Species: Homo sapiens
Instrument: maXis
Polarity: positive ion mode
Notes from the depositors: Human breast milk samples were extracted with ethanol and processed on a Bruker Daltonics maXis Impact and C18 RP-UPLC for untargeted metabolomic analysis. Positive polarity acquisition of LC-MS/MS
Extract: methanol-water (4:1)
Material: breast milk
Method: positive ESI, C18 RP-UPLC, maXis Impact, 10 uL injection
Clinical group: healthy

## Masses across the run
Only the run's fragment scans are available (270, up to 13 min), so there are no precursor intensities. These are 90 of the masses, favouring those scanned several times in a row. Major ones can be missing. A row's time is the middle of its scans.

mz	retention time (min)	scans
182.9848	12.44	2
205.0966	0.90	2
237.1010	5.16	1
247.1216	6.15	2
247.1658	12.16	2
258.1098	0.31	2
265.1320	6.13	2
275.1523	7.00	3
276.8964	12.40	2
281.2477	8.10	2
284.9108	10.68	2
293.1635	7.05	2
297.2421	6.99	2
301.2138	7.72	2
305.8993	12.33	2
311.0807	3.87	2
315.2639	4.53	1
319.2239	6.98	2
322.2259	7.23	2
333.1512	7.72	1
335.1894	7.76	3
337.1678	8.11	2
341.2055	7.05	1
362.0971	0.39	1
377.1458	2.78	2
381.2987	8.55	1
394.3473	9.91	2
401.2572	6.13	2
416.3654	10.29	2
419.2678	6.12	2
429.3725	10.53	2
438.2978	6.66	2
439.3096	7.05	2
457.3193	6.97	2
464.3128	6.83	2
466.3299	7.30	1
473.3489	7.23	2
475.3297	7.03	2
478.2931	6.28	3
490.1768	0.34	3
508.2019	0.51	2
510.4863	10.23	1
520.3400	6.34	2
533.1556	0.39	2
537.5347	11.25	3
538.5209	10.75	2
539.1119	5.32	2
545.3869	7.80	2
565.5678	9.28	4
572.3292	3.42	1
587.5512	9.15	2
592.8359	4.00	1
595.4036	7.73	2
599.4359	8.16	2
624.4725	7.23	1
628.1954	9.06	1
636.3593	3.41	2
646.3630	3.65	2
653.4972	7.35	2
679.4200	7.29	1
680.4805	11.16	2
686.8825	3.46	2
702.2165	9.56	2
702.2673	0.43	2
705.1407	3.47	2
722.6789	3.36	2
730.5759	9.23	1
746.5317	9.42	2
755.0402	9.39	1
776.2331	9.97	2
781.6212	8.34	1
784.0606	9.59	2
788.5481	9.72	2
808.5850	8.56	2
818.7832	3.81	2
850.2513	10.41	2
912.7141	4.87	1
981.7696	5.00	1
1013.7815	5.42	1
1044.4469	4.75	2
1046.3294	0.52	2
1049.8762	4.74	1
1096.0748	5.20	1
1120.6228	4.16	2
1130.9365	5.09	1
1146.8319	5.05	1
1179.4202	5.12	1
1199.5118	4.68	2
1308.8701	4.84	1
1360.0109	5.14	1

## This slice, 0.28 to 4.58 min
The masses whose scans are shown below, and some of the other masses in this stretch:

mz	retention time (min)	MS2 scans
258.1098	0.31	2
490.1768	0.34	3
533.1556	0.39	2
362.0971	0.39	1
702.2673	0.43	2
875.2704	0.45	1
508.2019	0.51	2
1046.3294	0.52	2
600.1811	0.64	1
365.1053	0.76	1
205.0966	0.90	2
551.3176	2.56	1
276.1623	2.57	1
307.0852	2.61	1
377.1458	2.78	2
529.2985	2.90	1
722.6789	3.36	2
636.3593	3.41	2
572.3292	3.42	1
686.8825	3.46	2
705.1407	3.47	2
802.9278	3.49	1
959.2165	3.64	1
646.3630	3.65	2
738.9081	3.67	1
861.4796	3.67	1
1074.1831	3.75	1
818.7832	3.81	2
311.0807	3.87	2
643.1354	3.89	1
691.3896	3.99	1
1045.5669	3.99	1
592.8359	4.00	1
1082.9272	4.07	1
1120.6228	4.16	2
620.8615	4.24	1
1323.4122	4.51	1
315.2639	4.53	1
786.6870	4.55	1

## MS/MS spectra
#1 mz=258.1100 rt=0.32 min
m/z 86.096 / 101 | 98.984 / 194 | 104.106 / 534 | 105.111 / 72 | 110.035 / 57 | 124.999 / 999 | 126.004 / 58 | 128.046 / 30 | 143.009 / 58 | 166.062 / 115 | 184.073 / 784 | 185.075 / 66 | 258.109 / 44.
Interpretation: [M+H]+, C8H20NO6P, C[N+](C)(C)CCOP(=O)([O-])OCC(O)CO, Glycero-3-phosphocholine [level 2]. Belongs to Lipids and lipid-like molecules / Glycerophospholipids.
Peaks: 86.096 C5H12N+; 98.984 H4O4P+; 104.106 C5H14NO+ choline; 124.999 C2H6O4P+; 184.073 C5H15NO4P+ phosphocholine head group; 258.109 C8H21NO6P+ (precursor)

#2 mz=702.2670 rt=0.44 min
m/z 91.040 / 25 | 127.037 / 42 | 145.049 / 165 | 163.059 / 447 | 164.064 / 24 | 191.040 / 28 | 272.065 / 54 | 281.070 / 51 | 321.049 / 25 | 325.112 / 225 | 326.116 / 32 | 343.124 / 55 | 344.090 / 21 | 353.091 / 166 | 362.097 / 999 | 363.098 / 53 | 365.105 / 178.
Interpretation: Formula: undetermined. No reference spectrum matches.

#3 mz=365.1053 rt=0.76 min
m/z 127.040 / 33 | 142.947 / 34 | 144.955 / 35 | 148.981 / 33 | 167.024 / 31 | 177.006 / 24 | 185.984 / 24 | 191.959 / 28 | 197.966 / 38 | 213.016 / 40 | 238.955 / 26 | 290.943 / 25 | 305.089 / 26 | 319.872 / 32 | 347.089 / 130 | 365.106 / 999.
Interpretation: Best ion formula, uncertain: C12H22NaO11+. This scan alone may not settle the call.

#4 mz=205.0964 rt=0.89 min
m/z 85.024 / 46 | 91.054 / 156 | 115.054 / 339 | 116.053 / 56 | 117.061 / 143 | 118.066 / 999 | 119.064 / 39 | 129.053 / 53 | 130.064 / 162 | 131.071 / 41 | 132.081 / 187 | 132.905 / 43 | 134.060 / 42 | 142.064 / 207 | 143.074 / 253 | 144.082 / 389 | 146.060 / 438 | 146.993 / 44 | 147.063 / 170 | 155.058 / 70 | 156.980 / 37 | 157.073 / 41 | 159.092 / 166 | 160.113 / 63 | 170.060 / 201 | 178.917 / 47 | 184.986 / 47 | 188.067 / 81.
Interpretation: C11H12N2O2, seen as [M+H]+. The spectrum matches Tryptophan, NC(Cc1c[nH]c2ccccc12)C(=O)O (MSI level 2). (Indoles and derivatives).
Peaks: 91.054 C7H7+; 115.054 C9H7+ loss of C2H6N2O2; 118.066 C8H8N+ (piece *c1c[nH]c2ccccc12); 132.081 C9H10N+ (piece *Cc1c[nH]c2ccccc12); 143.074 C10H9N+•; 146.060 C9H8NO+ loss of C2H5NO; 159.092 C10H11N2+ tryptophan immonium; 170.060 C11H8NO+ loss of H2O + NH3

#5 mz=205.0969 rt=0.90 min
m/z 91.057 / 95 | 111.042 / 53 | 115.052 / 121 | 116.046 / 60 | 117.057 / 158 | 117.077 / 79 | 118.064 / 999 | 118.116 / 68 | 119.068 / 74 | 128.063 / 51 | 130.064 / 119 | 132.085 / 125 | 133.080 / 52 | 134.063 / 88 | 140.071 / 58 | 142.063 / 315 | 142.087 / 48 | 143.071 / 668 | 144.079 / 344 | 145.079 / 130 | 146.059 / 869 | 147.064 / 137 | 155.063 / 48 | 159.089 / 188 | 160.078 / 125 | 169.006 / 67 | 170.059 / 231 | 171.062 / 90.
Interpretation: Ion C11H13N2O2+, likely [M+H]+ of C11H12N2O2; structure open. This scan alone may not settle the call.
Peaks: 117.057 C8H7N+•; 118.064 C8H8N+ loss of C3H5NO2; 130.064 C9H8N+ loss of C2H5NO2; 140.071 C7H10NO2+ loss of C4H3N; 146.059 C9H8NO+ loss of C2H5NO; 170.059 C11H8NO+ loss of H2O + NH3

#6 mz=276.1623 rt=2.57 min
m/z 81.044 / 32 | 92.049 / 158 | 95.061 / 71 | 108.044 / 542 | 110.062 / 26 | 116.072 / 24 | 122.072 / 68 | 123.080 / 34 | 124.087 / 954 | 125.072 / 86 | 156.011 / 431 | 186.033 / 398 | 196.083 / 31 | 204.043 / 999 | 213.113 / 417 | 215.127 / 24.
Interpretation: Formula: undetermined. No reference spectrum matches.

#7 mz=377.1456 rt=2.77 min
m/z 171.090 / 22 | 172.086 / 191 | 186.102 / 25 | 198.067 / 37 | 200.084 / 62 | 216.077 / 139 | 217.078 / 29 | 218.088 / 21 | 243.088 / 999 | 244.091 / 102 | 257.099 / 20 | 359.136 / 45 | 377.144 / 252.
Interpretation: [M+H]+ of C17H20N4O6: Riboflavin, Cc1cc2nc3c(=O)[nH]c(=O)nc-3n(CC(O)C(O)C(O)CO)c2cc1C. Likely class: Pteridines and derivatives.
Possible structures for C17H20N4O6 [M+H]+ (probability): Riboflavin, Cc1cc2nc3c(=O)[nH]c(=O)nc-3n(CC(O)C(O)C(O)CO)c2cc1C 0.93; none of these 0.07
Peaks: 172.086 C10H10N3+; 216.077 C11H10N3O2+; 243.088 C12H11N4O2+ (piece *n1c2nc(=O)[nH]c(=O)c-2nc2cc(C)c(C)cc21); 359.136 C17H19N4O5+ loss of H2O; 377.144 C17H21N4O6+ (precursor)

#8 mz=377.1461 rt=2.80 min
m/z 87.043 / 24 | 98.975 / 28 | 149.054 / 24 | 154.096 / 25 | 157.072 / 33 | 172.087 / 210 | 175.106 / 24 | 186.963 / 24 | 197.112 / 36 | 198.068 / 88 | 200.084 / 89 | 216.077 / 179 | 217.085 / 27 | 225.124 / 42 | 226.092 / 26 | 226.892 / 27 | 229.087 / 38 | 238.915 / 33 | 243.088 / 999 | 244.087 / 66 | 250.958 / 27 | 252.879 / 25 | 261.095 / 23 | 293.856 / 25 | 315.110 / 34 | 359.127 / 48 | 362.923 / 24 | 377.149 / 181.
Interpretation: Likely Riboflavin, Cc1cc2nc3c(=O)[nH]c(=O)nc-3n(CC(O)C(O)C(O)CO)c2cc1C (C17H20N4O6, [M+H]+). Likely class: Pteridines and derivatives.
Possible structures for C17H20N4O6 [M+H]+ (probability): Riboflavin, Cc1cc2nc3c(=O)[nH]c(=O)nc-3n(CC(O)C(O)C(O)CO)c2cc1C 0.90; none of these 0.10
Peaks: 172.087 C10H10N3+; 216.077 C11H10N3O2+; 225.124 C11H17N2O3+; 243.088 C12H11N4O2+ (piece *n1c2nc(=O)[nH]c(=O)c-2nc2cc(C)c(C)cc21); 244.087 C16H10N3+; 377.149 C17H21N4O6+ (precursor)

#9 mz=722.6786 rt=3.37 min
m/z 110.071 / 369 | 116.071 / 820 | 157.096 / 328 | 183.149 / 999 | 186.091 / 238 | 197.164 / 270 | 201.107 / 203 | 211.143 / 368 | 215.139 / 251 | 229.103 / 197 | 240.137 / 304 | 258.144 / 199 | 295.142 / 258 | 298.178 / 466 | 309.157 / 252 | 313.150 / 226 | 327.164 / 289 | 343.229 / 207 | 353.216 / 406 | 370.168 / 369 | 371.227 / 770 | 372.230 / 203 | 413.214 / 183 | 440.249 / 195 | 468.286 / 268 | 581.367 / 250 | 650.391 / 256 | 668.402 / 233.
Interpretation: Small ions: 116.071 C5H10NO2+, 110.071 C5H8N3+. Formula: undetermined. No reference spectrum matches.

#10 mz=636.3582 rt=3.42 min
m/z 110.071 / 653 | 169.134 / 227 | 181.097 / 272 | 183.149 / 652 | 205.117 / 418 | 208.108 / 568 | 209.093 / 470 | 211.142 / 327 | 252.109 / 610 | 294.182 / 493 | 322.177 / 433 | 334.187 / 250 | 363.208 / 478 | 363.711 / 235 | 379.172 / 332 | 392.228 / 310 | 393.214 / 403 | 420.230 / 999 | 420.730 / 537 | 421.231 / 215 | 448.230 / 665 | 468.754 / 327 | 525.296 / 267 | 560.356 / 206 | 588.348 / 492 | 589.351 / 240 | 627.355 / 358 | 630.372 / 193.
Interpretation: Small ions: 169.134 C9H17N2O+, 110.071 C5H8N3+. Formula: undetermined. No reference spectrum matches.

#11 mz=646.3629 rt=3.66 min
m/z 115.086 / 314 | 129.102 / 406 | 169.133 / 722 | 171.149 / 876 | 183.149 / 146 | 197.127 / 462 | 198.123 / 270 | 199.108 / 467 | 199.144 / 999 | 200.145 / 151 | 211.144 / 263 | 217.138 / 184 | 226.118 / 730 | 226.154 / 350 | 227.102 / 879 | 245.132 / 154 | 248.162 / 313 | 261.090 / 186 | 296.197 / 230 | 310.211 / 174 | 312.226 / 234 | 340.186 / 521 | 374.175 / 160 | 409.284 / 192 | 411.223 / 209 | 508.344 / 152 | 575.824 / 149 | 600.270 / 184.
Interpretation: Small ions: 129.102 C6H13N2O+, 115.086 C5H11N2O+. Formula: undetermined. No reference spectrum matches.

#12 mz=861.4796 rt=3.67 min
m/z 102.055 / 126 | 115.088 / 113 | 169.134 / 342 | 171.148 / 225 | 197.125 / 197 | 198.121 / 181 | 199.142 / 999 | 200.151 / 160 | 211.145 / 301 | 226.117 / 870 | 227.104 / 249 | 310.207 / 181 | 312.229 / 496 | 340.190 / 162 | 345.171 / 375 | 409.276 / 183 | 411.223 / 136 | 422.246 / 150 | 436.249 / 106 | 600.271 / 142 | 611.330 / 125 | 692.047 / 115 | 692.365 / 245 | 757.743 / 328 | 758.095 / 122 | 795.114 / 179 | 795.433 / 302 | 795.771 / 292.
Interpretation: Small ions: 169.134 C9H17N2O+, 102.055 C4H8NO2+. Formula: undetermined. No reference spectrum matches.

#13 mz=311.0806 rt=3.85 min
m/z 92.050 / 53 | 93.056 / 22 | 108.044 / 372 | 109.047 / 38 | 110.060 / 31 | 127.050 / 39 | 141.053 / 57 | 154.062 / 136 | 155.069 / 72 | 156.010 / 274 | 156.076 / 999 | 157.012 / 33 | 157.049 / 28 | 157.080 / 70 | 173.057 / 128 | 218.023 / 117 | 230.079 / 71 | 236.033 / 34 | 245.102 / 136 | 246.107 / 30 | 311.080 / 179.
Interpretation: Likely Sulfadimethoxine, COc1cc(NS(=O)(=O)c2ccc(N)cc2)nc(OC)n1 (C12H14N4O4S, [M+H]+). Likely class: Benzene and substituted derivatives.
Possible structures for C12H14N4O4S [M+H]+ (probability): Sulfadimethoxine, COc1cc(NS(=O)(=O)c2ccc(N)cc2)nc(OC)n1 0.78; sulphamoprine, COc1cc(OC)nc(NS(=O)(=O)c2ccc(N)cc2)n1 0.09; Sulfadoxine, COc1ncnc(NS(=O)(=O)c2ccc(N)cc2)c1OC 0.05; none of these 0.08
Peaks: 92.050 C6H6N+ (piece *c1ccc(N)cc1); 108.044 C6H6NO+; 154.062 C6H8N3O2+ (piece *Nc1cc(OC)nc(OC)n1); 156.010 C6H6NO2S+ (piece *S(=O)(=O)c1ccc(N)cc1); 156.076 C6H10N3O2+ (piece *Nc1cc(OC)nc(OC)n1); 218.023 C6H8N3O4S+ (piece *S(=O)(=O)Nc1cc(OC)nc(OC)n1); 245.102 C12H13N4O2+ loss of H2O2S; 311.080 C12H15N4O4S+ (precursor)

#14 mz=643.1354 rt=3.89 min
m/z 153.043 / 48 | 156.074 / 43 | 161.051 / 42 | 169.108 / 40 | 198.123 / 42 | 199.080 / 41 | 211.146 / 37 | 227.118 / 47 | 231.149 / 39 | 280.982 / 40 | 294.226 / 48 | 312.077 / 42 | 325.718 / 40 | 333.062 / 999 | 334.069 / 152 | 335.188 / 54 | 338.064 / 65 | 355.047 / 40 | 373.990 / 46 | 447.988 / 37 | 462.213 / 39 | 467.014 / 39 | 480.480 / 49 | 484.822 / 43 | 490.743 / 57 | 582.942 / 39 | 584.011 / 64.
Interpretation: Comes out with scan 13, and together they fit one molecule, C12H14N4O4S, as [M+H]+ there and [2M+Na]+ here. That would make the ion C24H28N8NaO8S2+.
Peaks: 153.043 C8H6N2Na+; 156.074 C4H11N3NaO2+; 198.123 C9H16N3O2+

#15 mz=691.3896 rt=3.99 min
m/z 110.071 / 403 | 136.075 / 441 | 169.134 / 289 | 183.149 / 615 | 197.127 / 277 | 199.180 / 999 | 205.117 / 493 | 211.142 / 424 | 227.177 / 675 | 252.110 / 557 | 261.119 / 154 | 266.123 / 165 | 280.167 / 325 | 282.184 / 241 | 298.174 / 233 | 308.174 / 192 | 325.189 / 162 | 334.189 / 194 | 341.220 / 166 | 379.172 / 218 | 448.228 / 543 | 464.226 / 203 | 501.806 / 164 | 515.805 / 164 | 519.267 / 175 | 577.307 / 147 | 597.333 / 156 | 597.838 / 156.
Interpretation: Small ions: 169.134 C9H17N2O+, 110.071 C5H8N3+. Formula: undetermined. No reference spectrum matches.

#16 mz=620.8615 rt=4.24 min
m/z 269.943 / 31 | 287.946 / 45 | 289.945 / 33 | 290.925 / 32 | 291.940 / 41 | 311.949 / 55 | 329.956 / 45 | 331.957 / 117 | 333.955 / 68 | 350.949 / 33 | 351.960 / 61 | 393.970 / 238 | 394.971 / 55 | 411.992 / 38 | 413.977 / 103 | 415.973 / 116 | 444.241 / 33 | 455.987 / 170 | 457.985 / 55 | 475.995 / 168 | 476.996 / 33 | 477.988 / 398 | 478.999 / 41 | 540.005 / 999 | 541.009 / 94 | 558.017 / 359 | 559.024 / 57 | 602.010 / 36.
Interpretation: Likely inorganic or metal-containing ion.

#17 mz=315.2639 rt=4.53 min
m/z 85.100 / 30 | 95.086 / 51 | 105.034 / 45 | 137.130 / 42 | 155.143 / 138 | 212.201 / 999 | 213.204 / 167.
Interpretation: Small ions: 95.086 C7H11+. Candidate ion formulas, none certain: C17H35N2O3+, score 0.49. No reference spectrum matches.

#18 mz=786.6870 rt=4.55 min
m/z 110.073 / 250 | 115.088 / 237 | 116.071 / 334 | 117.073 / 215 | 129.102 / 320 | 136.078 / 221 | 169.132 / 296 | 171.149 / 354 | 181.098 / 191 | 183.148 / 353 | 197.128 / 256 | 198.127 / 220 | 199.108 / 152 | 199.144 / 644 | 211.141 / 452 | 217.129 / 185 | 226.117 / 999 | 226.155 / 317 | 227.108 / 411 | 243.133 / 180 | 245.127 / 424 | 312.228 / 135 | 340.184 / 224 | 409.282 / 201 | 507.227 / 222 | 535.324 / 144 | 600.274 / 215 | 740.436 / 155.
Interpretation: Small ions: 129.102 C6H13N2O+, 116.071 C5H10NO2+. Formula: undetermined. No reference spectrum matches.

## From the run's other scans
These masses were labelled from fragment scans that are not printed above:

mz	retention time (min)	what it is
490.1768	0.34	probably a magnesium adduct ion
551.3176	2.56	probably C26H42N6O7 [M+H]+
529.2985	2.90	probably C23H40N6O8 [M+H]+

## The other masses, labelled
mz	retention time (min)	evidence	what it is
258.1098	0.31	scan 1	putatively Glycero-3-phosphocholine, C8H20NO6P [M+H]+
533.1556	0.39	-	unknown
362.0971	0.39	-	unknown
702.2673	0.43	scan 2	unknown
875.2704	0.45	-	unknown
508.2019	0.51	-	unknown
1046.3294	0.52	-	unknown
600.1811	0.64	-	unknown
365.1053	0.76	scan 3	tentatively C12H22NaO11+
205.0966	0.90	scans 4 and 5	putatively Tryptophan, C11H12N2O2 [M+H]+
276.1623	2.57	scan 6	unknown
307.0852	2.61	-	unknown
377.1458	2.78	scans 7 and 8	Riboflavin, C17H20N4O6 [M+H]+
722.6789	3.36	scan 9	unknown
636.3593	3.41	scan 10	unknown
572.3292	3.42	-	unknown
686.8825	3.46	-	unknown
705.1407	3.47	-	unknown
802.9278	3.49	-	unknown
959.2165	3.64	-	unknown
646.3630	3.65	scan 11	unknown
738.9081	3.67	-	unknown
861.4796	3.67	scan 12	unknown
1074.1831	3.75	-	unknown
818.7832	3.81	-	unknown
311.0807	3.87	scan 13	likely Sulfadimethoxine, C12H14N4O4S [M+H]+, often an added standard
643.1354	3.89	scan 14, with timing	probably [2M+Na]+ of the molecule that gives 311.0807 (likely Sulfadimethoxine), often an added standard
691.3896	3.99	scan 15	unknown
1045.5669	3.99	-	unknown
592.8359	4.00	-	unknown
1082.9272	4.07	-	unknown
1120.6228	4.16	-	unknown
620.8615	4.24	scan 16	probably an inorganic or metal-containing ion
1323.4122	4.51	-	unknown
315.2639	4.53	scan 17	unknown
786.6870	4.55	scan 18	unknown

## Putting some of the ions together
- At 3.87 min, 2 masses probably come from one molecule, likely Sulfadimethoxine (C12H14N4O4S), often an added standard: 311.0807 [M+H]+ and 643.1354 [2M+Na]+.